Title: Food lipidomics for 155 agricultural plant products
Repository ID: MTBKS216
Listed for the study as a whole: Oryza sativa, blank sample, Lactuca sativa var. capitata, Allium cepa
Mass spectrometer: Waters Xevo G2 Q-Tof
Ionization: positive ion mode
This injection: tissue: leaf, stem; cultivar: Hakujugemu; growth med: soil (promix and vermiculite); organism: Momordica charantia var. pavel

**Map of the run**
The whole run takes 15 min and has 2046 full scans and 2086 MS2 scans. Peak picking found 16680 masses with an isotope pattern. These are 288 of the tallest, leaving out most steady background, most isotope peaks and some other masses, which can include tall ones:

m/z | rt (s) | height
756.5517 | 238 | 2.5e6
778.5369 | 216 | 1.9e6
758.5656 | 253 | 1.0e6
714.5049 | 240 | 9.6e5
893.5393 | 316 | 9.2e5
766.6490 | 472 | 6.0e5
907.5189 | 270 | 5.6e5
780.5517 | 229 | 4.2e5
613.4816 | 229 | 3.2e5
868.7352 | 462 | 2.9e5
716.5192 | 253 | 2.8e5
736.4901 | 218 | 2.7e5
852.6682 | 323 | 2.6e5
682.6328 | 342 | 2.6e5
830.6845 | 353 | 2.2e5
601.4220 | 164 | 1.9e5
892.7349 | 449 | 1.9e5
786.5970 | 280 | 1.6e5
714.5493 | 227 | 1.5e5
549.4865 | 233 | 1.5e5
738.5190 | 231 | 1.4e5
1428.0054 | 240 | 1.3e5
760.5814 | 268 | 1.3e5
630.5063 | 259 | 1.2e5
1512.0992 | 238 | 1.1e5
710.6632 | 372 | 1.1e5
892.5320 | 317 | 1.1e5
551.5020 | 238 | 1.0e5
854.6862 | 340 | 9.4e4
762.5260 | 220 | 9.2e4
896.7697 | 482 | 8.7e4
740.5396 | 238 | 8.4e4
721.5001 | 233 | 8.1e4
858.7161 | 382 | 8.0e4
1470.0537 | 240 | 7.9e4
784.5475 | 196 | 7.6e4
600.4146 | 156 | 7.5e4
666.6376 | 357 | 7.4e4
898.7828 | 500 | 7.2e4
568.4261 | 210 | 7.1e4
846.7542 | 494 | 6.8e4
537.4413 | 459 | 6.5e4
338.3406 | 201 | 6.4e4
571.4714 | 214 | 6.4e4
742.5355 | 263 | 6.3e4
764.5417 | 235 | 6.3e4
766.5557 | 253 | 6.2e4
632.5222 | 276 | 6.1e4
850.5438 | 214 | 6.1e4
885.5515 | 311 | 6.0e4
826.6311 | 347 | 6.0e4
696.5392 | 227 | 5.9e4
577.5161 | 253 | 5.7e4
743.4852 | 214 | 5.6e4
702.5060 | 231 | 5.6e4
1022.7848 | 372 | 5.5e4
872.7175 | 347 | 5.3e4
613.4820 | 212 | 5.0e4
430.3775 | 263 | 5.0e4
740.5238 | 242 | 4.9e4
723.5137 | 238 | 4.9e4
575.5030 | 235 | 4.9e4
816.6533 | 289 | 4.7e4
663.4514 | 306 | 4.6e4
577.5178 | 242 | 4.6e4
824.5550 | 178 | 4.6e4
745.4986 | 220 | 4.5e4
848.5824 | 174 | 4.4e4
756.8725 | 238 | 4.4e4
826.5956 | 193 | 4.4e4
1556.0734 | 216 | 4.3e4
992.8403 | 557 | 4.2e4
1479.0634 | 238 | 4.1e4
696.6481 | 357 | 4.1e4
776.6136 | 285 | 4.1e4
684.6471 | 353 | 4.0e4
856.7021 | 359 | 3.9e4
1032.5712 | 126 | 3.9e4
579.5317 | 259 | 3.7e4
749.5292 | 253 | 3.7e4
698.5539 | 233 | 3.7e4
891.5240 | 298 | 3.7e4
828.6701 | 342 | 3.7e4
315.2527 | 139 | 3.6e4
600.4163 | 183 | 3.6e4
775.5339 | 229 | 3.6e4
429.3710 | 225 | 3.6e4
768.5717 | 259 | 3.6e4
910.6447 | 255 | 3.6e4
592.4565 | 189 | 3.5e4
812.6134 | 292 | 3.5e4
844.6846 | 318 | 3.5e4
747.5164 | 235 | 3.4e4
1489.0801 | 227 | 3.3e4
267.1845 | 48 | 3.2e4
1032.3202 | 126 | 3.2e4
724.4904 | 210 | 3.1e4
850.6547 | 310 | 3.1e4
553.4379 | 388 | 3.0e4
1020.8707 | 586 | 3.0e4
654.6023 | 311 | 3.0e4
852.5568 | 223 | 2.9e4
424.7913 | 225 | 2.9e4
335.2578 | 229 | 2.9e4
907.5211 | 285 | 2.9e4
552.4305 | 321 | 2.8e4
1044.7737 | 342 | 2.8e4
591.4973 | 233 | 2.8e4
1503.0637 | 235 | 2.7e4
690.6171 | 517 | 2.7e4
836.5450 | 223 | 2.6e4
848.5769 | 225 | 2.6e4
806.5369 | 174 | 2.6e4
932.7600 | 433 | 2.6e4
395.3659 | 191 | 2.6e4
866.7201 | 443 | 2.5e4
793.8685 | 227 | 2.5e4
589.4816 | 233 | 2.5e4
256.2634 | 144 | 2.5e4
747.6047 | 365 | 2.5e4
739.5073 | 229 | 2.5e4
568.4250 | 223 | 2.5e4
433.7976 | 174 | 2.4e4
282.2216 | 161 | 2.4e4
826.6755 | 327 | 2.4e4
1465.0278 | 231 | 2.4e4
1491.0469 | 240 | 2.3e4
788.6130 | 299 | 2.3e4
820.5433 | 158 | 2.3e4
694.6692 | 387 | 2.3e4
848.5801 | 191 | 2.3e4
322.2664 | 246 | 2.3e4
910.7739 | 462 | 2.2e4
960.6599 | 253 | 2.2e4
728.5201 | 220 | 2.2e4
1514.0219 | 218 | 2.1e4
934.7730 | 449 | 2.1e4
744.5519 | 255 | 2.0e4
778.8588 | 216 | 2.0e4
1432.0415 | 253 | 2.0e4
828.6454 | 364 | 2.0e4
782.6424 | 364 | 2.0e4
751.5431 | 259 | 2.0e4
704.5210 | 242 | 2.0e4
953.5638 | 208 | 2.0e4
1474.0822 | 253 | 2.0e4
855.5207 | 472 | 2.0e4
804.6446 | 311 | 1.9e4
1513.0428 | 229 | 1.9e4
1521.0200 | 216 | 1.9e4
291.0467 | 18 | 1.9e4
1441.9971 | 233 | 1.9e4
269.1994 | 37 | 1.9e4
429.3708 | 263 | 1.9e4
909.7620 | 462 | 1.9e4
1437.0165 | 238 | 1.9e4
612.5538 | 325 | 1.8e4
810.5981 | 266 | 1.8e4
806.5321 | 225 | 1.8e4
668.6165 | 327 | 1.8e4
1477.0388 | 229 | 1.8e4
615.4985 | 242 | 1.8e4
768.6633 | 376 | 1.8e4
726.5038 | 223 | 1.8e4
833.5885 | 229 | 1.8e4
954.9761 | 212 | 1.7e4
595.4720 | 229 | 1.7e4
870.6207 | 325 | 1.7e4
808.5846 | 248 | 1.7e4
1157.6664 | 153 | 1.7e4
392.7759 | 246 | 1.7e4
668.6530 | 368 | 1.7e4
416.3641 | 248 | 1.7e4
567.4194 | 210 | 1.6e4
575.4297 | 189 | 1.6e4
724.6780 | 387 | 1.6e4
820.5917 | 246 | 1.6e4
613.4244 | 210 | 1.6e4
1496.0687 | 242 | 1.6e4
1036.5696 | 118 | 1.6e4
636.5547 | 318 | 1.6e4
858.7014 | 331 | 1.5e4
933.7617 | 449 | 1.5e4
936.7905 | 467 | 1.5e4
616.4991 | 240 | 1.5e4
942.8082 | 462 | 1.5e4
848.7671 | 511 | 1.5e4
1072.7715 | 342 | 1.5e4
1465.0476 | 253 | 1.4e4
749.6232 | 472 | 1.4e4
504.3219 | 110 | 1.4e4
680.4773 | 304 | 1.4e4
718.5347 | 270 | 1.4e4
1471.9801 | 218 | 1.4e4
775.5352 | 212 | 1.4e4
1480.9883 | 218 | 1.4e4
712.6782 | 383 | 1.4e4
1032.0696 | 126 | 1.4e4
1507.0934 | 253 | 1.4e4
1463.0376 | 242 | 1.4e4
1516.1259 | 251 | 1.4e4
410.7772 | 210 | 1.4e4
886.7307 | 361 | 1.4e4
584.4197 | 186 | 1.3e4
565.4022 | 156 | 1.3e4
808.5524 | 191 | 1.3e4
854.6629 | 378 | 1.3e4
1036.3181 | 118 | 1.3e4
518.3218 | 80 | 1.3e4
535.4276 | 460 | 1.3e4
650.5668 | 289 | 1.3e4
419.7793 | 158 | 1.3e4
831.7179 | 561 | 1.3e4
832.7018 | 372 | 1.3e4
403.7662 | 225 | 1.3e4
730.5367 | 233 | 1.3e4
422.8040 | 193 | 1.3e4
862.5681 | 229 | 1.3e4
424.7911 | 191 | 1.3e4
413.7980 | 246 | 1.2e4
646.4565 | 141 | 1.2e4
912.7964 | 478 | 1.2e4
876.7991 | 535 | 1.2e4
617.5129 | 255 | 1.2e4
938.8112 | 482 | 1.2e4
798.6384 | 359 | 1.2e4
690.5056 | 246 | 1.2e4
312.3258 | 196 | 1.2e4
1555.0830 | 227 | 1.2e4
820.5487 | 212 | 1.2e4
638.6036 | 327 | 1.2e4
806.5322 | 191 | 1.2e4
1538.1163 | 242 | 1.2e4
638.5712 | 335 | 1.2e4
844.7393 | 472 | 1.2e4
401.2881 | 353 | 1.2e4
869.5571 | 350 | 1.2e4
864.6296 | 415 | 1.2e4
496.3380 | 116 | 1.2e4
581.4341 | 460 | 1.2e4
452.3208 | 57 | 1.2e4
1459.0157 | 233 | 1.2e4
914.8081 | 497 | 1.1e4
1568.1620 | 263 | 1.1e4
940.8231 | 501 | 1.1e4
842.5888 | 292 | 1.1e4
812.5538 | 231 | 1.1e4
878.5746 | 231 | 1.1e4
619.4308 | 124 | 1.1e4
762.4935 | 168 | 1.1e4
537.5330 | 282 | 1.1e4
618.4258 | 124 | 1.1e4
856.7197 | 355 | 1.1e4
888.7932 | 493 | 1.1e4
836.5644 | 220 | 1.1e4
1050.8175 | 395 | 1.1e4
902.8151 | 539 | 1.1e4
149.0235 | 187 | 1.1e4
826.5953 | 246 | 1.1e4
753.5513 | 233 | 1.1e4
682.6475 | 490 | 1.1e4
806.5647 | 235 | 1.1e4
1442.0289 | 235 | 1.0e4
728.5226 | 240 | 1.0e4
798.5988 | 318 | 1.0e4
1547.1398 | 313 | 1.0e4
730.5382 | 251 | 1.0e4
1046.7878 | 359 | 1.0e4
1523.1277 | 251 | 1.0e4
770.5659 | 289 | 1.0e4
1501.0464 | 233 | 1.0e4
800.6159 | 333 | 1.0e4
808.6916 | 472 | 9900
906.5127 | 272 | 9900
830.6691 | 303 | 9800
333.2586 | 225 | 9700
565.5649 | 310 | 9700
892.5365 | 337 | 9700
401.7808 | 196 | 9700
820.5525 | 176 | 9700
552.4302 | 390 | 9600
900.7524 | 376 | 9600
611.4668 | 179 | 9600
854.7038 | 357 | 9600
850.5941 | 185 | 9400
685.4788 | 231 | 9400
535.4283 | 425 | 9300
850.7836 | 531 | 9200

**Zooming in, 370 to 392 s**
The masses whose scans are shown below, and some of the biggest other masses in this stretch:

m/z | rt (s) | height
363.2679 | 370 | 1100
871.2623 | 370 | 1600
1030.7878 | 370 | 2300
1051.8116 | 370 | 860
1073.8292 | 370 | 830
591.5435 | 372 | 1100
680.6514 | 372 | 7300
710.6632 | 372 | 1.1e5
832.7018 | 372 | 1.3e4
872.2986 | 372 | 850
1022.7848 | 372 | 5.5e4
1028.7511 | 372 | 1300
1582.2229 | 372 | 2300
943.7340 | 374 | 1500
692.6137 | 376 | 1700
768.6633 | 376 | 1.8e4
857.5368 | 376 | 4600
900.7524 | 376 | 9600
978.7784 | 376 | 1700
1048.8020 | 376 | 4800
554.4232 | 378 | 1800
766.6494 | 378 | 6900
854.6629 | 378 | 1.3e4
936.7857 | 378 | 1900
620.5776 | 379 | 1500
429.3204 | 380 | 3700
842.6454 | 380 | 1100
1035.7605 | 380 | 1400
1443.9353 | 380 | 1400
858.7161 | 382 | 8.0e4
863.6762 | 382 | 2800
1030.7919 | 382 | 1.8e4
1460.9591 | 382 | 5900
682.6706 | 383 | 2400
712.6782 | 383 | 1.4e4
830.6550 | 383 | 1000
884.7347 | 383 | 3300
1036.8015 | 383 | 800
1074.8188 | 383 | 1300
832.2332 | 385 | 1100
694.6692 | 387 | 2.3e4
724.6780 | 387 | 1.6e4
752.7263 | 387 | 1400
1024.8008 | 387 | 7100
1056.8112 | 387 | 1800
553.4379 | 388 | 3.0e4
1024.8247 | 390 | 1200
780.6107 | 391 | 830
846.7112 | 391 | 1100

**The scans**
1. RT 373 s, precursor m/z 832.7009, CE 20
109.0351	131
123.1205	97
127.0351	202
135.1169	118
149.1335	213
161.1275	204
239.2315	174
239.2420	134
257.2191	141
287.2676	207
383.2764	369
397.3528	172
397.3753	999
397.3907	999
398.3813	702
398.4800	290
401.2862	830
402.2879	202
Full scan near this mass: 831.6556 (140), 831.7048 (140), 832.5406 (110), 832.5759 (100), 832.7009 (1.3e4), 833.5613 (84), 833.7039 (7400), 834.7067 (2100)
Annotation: Composition C51H94NO7+; not identified further. Estimated probability 0.93. Likely class: Steroids and steroid derivatives.
Assigned peaks:
  135.1169 C10H15+
  149.1335 C11H17+
  398.3813 C28H48N+

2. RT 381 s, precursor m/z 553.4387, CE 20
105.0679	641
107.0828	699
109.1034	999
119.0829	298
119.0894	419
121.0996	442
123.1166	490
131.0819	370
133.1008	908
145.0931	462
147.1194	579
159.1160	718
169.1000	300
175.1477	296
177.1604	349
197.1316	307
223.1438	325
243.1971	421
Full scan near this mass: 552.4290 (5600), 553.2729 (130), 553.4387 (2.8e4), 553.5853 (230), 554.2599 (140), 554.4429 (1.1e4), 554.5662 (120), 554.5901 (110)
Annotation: Best ion formula, uncertain: C40H57O+. This scan alone may not settle the call. Much of the strong signal is not assigned to this ion.

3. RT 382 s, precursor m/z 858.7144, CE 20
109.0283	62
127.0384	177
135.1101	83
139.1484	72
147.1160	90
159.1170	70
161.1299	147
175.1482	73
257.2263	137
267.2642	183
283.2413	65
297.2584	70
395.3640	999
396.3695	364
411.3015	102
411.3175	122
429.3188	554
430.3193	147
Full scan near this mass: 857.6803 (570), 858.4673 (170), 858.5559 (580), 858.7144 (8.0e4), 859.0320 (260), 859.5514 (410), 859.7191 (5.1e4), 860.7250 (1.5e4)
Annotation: Likely CCCCCCCCCCCCCCCCCC(=O)OCC1OC(OC2CCC3(C)C(=CCC4C3CCC3(C)C(C(C)C=CC(CC)C(C)C)CCC43)C2)C(O)C(O)C1O or a close isomer (C53H92O7, [M+NH4]+). Estimated probability 0.89. Likely class: Steroids and steroid derivatives.
Assigned peaks:
  109.0283 C6H5O2+
  127.0384 C6H7O3+
  139.1484 C10H19+
  147.1160 C11H15+
  159.1170 C12H15+
  175.1482 C13H19+
  257.2263 C19H29+
  283.2413 C21H31+
  297.2584 C22H33+
  395.3640 C29H47+
  411.3015 C31H39+
Chance of each structure for C53H92O7 [M+NH4]+:
  CCCCCCCCCCCCCCCCCC(=O)OCC1OC(OC2CCC3(C)C(=CCC4C3CCC3(C)C(C(C)C=CC(CC)C(C)C)CCC43)C2)C(O)C(O)C1O: 33%
  CCCCCCCCCCCCCCCCCCC(=O)OCC1OC(OC2CCC3(C)C(=CCC4C3CCC3(C)C(C(C)C=CC(C)C(C)C)CCC43)C2)C(O)C(O)C1O: 4%
  other: 63%

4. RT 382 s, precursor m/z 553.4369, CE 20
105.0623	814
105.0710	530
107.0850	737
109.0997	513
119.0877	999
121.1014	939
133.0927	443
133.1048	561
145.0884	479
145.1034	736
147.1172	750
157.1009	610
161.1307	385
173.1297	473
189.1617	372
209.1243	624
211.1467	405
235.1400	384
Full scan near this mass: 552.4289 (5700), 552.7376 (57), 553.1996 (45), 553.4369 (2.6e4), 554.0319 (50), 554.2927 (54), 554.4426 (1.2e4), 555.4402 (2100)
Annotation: Best ion formula, uncertain: C40H57O+. This scan alone may not settle the call. Much of the strong signal is not assigned to this ion.

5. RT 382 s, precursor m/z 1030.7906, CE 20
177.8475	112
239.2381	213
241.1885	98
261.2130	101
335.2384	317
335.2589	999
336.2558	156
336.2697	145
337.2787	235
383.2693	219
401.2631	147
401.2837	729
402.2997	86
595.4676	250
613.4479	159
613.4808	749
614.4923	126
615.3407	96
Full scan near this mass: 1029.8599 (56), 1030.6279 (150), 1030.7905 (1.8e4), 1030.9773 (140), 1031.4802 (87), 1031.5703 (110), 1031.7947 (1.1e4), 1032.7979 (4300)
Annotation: Likely formula C59H110NO9P ([M+Na]+, ion C59H110NNaO9P+). This ion alone may not settle the call. Estimated probability 0.74.
Assigned peaks:
  239.2381 C16H31O+

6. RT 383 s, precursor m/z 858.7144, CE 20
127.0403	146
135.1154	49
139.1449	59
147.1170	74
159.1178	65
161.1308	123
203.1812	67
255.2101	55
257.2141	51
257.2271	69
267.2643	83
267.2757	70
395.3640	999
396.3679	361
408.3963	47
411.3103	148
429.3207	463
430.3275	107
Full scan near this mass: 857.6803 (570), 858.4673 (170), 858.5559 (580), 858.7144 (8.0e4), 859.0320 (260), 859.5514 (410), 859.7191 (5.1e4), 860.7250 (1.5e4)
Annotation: Likely CCCCCCCCCCCCCCCCCC(=O)OCC1OC(OC2CCC3(C)C(=CCC4C3CCC3(C)C(C(C)C=CC(CC)C(C)C)CCC43)C2)C(O)C(O)C1O or a close isomer (C53H92O7, [M+NH4]+). Estimated probability 0.89. Likely class: Steroids and steroid derivatives.
Assigned peaks:
  127.0403 C6H7O3+
  135.1154 C10H15+
  147.1170 C11H15+
  159.1178 C12H15+
  161.1308 C12H17+
  203.1812 C15H23+
  255.2101 C19H27+
  257.2271 C19H29+
  395.3640 C29H47+
  411.3103 C24H43O5+
  429.3207 C24H45O6+
Chance of each structure for C53H92O7 [M+NH4]+:
  CCCCCCCCCCCCCCCCCC(=O)OCC1OC(OC2CCC3(C)C(=CCC4C3CCC3(C)C(C(C)C=CC(CC)C(C)C)CCC43)C2)C(O)C(O)C1O: 33%
  CCCCCCCCCCCCCCCCCCC(=O)OCC1OC(OC2CCC3(C)C(=CCC4C3CCC3(C)C(C(C)C=CC(C)C(C)C)CCC43)C2)C(O)C(O)C1O: 4%
  other: 63%

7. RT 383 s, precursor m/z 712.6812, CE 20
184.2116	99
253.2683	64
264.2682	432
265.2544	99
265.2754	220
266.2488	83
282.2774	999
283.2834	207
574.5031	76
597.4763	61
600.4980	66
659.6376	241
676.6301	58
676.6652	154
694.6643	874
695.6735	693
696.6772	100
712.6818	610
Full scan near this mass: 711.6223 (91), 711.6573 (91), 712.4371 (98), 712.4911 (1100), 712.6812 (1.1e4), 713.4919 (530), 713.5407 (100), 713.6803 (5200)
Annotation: Likely formula C44H89NO5 ([M+H]+, ion C44H90NO5+). Estimated probability 0.89.
Assigned peaks:
  264.2682 C18H34N+
  265.2544 C18H33O+
  266.2488 C17H32NO+
  282.2774 C18H36NO+
  659.6376 C44H83O3+ (loss of 2 H2O + NH3)
  676.6652 C44H86NO3+ (loss of 2 H2O)
  694.6643 C44H88NO4+ (loss of H2O)
  712.6818 C44H90NO5+ precursor

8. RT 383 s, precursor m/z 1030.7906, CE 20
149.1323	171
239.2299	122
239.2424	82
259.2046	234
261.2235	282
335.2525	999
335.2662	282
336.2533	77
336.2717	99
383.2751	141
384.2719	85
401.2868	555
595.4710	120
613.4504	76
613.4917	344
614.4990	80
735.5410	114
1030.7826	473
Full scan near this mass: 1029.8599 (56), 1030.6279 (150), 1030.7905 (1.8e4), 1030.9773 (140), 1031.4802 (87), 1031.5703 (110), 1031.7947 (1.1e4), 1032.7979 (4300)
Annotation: Best ion formula, uncertain: C59H110NNaO9P+. This ion alone may not settle the call. Estimated probability 0.64.
Assigned peaks:
  149.1323 C11H17+
  261.2235 C18H29O+
  1030.7826 C59H110NNaO9P+ precursor

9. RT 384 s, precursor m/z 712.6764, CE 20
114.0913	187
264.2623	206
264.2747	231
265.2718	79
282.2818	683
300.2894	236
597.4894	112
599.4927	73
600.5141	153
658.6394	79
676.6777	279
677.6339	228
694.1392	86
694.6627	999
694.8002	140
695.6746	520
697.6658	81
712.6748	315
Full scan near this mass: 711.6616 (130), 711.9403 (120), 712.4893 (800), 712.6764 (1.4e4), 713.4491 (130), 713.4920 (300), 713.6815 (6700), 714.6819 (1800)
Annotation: Composition C44H90NO5+; not identified further. This scan alone may not settle the call.

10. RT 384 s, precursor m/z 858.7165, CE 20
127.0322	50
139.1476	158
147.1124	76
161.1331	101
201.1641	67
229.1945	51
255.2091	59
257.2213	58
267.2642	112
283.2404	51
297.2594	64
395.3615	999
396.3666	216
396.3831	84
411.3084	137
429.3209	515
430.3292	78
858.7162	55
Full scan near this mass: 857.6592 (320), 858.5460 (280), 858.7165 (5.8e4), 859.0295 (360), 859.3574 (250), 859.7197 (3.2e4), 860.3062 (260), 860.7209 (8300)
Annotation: Composition C53H96NO7+; not identified further. Much of the strong signal is not assigned to this ion.

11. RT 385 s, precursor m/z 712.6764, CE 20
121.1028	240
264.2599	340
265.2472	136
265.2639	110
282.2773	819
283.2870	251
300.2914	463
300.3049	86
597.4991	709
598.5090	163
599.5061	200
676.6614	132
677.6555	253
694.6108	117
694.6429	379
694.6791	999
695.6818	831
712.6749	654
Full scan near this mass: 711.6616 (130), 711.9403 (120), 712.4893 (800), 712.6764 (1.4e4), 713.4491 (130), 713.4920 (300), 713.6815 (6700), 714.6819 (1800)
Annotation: Best ion formula, uncertain: C44H90NO5+. This scan alone may not settle the call. Estimated probability 0.78.
Assigned peaks:
  282.2773 C18H36NO+
  300.2914 C18H38NO2+
  676.6614 C44H86NO3+ (loss of 2 H2O)
  712.6749 C44H90NO5+ precursor

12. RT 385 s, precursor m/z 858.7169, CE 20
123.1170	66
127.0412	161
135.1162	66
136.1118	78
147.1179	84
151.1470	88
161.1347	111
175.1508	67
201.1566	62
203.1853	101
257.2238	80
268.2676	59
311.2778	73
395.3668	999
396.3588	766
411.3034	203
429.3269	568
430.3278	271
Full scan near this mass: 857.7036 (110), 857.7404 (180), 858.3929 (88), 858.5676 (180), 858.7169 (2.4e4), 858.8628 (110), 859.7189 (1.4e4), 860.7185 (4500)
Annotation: Best ion formula, uncertain: C53H96NO7+. Estimated probability 0.83. Likely class: Steroids and steroid derivatives.
Assigned peaks:
  123.1170 C9H15+
  135.1162 C10H15+
  147.1179 C11H15+
  151.1470 C11H19+
  257.2238 C19H29+
  395.3668 C29H47+
  411.3034 C31H39+

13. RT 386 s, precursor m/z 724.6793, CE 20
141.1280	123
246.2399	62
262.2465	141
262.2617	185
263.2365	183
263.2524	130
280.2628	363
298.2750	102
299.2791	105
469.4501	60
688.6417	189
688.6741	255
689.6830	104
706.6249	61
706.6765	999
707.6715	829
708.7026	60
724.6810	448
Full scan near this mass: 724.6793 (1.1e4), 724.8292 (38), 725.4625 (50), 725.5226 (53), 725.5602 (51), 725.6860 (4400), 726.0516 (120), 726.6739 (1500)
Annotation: Probably Cer 45:1;O4, C45H89NO5, as [M+H]+. Estimated probability 0.75.
Assigned peaks:
  141.1280 C9H17O+
  263.2365 C18H31O+
  280.2628 C18H34NO+
  298.2750 C18H36NO2+
  706.6765 C45H88NO4+ (loss of H2O)
  724.6810 C45H90NO5+ precursor

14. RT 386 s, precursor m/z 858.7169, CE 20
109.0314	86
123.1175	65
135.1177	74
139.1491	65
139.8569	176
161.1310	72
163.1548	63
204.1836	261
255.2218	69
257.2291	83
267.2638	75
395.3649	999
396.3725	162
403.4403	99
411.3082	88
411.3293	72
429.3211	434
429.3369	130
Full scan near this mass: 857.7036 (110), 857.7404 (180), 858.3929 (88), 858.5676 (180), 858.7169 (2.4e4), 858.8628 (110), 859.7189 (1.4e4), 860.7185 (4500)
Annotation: Likely formula C53H92O7 ([M+NH4]+, ion C53H96NO7+). Estimated probability 0.93. Likely class: Steroids and steroid derivatives.
Assigned peaks:
  123.1175 C9H15+
  135.1177 C10H15+
  139.1491 C10H19+
  161.1310 C12H17+
  257.2291 C19H29+
  395.3649 C29H47+
  411.3293 C28H43O2+
  429.3211 C24H45O6+
  429.3369 C28H45O3+
Chance of each structure for C53H92O7 [M+NH4]+:
  CC=C(CCC(C)C1CCC2C3CC=C4CC(OC5OC(COC(=O)CCCCCCCCCCCCCCCCC)C(O)C(O)C5O)CCC4(C)C3CCC12C)C(C)C: 19%
  C=C(C)C(CC)CCC(C)C1CCC2C3CC=C4CC(OC5OC(COC(=O)CCCCCCCCCCCCCCCCC)C(O)C(O)C5O)CCC4(C)C3CCC12C: 17%
  CCCCCCCCCCCCCCCCCC(=O)OCC1OC(OC2CCC3(C)C(=CCC4C3CCC3(C)C(C(C)C=CC(CC)C(C)C)CCC43)C2)C(O)C(O)C1O: 11%
  other: 53%

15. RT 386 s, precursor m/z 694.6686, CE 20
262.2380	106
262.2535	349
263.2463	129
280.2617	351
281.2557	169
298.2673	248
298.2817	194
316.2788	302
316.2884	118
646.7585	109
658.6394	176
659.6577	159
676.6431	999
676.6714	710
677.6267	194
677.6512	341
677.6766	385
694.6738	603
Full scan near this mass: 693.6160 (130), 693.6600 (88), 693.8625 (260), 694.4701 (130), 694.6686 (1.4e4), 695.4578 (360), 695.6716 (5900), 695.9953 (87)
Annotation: A weak lead: Cer 44:1;O3, C44H87NO4, [M+H]+. This scan alone may not settle the call. Estimated probability 0.54.
Assigned peaks:
  262.2380 C14H32NO3+
  262.2535 C18H32N+
  280.2617 C18H34NO+
  677.6512 C44H85O4+ (loss of NH3)
  694.6738 C44H88NO4+ precursor

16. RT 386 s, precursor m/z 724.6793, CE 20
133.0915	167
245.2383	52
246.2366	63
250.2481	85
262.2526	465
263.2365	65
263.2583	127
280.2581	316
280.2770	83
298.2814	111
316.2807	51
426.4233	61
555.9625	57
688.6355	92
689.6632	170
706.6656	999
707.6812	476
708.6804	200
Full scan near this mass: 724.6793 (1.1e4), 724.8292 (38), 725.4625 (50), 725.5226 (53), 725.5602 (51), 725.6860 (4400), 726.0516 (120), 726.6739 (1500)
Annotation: Likely formula C45H89NO5 ([M+H]+, ion C45H90NO5+). Estimated probability 0.73.
Assigned peaks:
  262.2526 C18H32N+
  263.2365 C18H31O+
  706.6656 C45H88NO4+ (loss of H2O)

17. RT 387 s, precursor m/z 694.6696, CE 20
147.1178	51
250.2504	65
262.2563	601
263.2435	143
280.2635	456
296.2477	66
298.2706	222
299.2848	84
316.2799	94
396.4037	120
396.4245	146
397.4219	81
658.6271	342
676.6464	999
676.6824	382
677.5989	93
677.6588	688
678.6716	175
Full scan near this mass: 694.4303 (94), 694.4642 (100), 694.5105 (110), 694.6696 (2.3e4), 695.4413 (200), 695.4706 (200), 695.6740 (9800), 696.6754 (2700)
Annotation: Best ion formula, uncertain: C44H88NO4+. This scan alone may not settle the call. Much of the strong signal is not assigned to this ion.

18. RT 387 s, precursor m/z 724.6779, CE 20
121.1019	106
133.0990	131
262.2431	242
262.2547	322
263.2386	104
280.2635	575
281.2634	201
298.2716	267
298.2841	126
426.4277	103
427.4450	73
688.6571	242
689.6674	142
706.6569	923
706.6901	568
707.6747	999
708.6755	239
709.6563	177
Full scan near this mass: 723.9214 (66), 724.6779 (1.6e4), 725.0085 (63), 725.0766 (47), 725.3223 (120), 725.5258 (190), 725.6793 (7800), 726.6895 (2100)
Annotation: Best ion formula, uncertain: C45H90NO5+. Estimated probability 0.57.
Assigned peaks:
  262.2547 C18H32N+
  263.2386 C18H31O+
  280.2635 C18H34NO+
  298.2716 C18H36NO2+
  426.4277 C27H56NO2+
  688.6571 C45H86NO3+ (loss of 2 H2O)

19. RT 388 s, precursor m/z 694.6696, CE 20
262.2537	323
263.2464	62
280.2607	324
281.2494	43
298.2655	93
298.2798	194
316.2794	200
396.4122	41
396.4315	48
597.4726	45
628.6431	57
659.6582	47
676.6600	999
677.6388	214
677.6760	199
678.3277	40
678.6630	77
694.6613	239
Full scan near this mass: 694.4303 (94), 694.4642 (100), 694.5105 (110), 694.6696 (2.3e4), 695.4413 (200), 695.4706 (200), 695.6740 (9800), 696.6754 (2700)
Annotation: Likely formula C44H87NO4 ([M+H]+, ion C44H88NO4+). This scan alone may not settle the call. Estimated probability 0.76.
Assigned peaks:
  262.2537 C18H32N+
  280.2607 C18H34NO+
  281.2494 C18H33O2+
  628.6431 C43H82NO+
  676.6600 C44H86NO3+ (loss of H2O)
  677.6388 C44H85O4+ (loss of NH3)

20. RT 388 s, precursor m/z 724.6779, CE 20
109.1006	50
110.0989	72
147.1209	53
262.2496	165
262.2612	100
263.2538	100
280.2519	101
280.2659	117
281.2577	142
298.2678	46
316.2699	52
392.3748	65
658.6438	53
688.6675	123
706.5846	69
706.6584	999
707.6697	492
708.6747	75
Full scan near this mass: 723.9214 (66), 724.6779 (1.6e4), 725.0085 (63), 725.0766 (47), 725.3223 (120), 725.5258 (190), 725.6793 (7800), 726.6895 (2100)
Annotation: Best ion formula, uncertain: C45H90NO5+. This scan alone may not settle the call.

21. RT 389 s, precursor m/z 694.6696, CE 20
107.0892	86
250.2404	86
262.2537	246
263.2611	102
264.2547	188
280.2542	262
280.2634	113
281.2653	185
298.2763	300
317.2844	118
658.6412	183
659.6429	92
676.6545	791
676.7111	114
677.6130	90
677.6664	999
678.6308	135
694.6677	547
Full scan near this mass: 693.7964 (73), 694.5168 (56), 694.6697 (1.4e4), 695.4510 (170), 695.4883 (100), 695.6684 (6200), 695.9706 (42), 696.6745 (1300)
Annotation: Likely formula C44H87NO4 ([M+H]+, ion C44H88NO4+). Estimated probability 0.75. Likely class: Sphingolipids.
Assigned peaks:
  262.2537 C18H32N+
  280.2634 C18H34NO+
  298.2763 C18H36NO2+
  317.2844 C22H37O+
  676.6545 C44H86NO3+ (loss of H2O)
  694.6677 C44H88NO4+ precursor

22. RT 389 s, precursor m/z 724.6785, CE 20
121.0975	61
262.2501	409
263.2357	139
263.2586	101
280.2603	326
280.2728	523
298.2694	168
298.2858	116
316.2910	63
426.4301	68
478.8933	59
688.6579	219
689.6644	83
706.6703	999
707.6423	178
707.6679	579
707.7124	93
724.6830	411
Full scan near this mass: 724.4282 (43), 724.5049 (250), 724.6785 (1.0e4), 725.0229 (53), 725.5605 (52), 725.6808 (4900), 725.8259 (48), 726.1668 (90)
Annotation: Likely formula C45H89NO5 ([M+H]+, ion C45H90NO5+). Estimated probability 0.74.
Assigned peaks:
  262.2501 C18H32N+
  263.2357 C18H31O+
  280.2603 C18H34NO+
  426.4301 C27H56NO2+
  688.6579 C45H86NO3+ (loss of 2 H2O)
  706.6703 C45H88NO4+ (loss of H2O)
  724.6830 C45H90NO5+ precursor

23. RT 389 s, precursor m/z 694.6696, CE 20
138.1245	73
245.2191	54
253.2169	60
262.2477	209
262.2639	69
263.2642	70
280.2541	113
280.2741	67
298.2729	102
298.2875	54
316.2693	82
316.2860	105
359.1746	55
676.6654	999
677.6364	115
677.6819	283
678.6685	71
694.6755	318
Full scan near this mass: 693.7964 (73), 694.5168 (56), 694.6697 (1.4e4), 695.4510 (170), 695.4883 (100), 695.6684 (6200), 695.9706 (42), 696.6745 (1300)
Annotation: Best ion formula, uncertain: C44H88NO4+. Estimated probability 0.58.
Assigned peaks:
  253.2169 C16H29O2+
  298.2729 C18H36NO2+
  316.2860 C18H38NO3+
  676.6654 C44H86NO3+ (loss of H2O)
  694.6755 C44H88NO4+ precursor

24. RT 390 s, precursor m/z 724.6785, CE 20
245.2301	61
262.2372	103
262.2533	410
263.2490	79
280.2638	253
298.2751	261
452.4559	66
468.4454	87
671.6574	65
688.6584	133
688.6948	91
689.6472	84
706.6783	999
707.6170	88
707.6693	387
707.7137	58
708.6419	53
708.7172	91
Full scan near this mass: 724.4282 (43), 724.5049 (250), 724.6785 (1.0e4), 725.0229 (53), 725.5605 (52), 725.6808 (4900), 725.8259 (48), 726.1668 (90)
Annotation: A weak lead: Cer 45:1;O4, C45H89NO5, [M+H]+. Estimated probability 0.58.
Assigned peaks:
  262.2372 C14H32NO3+
  262.2533 C18H32N+
  280.2638 C18H34NO+
  298.2751 C18H36NO2+
  468.4454 C29H58NO3+
  671.6574 C42H87O5+ (loss of C3H3N)
  688.6584 C45H86NO3+ (loss of 2 H2O)
  689.6472 C45H85O4+ (loss of H2O + NH3)
  706.6783 C45H88NO4+ (loss of H2O)

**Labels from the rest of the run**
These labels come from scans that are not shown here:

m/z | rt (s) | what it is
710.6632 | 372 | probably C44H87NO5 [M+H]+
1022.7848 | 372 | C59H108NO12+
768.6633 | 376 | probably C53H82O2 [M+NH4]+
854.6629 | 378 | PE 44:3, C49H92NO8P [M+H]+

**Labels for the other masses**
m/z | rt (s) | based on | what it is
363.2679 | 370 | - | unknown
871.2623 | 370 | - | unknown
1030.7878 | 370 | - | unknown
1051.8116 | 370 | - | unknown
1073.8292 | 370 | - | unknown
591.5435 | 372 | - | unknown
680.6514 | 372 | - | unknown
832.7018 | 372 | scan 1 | C51H94NO7+
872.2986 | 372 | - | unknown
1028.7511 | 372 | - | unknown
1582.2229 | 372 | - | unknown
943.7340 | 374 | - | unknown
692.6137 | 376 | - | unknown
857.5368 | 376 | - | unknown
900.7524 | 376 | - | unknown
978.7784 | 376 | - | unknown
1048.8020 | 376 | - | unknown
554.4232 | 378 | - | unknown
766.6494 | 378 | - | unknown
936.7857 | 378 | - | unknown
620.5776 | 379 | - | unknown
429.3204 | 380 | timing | probably an in-source fragment of the molecule that gives 858.7161 (C53H92O7)
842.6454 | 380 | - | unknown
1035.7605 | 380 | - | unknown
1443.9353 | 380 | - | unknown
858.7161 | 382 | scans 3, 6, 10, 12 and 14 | likely CCCCCCCCCCCCCCCCCC(=O)OCC1OC(OC2CCC3(C)C(=CCC4C3CCC3(C)C(C(C)C=CC(CC)C(C)C)CCC43)C2)C(O)C(O)C1O or an isomer, C53H92O7 [M+NH4]+
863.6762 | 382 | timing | probably [M+Na]+ of the molecule that gives 858.7161 (C53H92O7)
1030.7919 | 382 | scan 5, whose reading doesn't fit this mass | unknown
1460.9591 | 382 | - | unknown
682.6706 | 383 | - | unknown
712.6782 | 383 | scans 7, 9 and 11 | probably C44H89NO5 [M+H]+
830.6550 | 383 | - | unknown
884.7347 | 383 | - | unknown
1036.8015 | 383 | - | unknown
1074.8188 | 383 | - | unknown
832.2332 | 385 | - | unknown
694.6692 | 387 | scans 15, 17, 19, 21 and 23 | tentatively Cer 44:1;O3, C44H87NO4 [M+H]+
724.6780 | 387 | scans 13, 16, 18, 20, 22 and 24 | likely Cer 45:1;O4, C45H89NO5 [M+H]+
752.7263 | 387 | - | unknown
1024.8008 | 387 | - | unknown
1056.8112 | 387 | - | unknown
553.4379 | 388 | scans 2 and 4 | tentatively C40H57O+ (the spectrum may be mixed)
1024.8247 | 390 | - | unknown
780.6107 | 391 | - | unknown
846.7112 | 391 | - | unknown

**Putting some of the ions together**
- At 382 s, 3 masses probably come from one molecule, likely CCCCCCCCCCCCCCCCCC(=O)OCC1OC(OC2CCC3(C)C(=CCC4C3CCC3(C)C(C(C)C=CC(CC)C(C)C)CCC43)C2)C(O)C(O)C1O or an isomer (C53H92O7): 858.7161 [M+NH4]+, 863.6762 [M+Na]+ and 429.3204 fragment.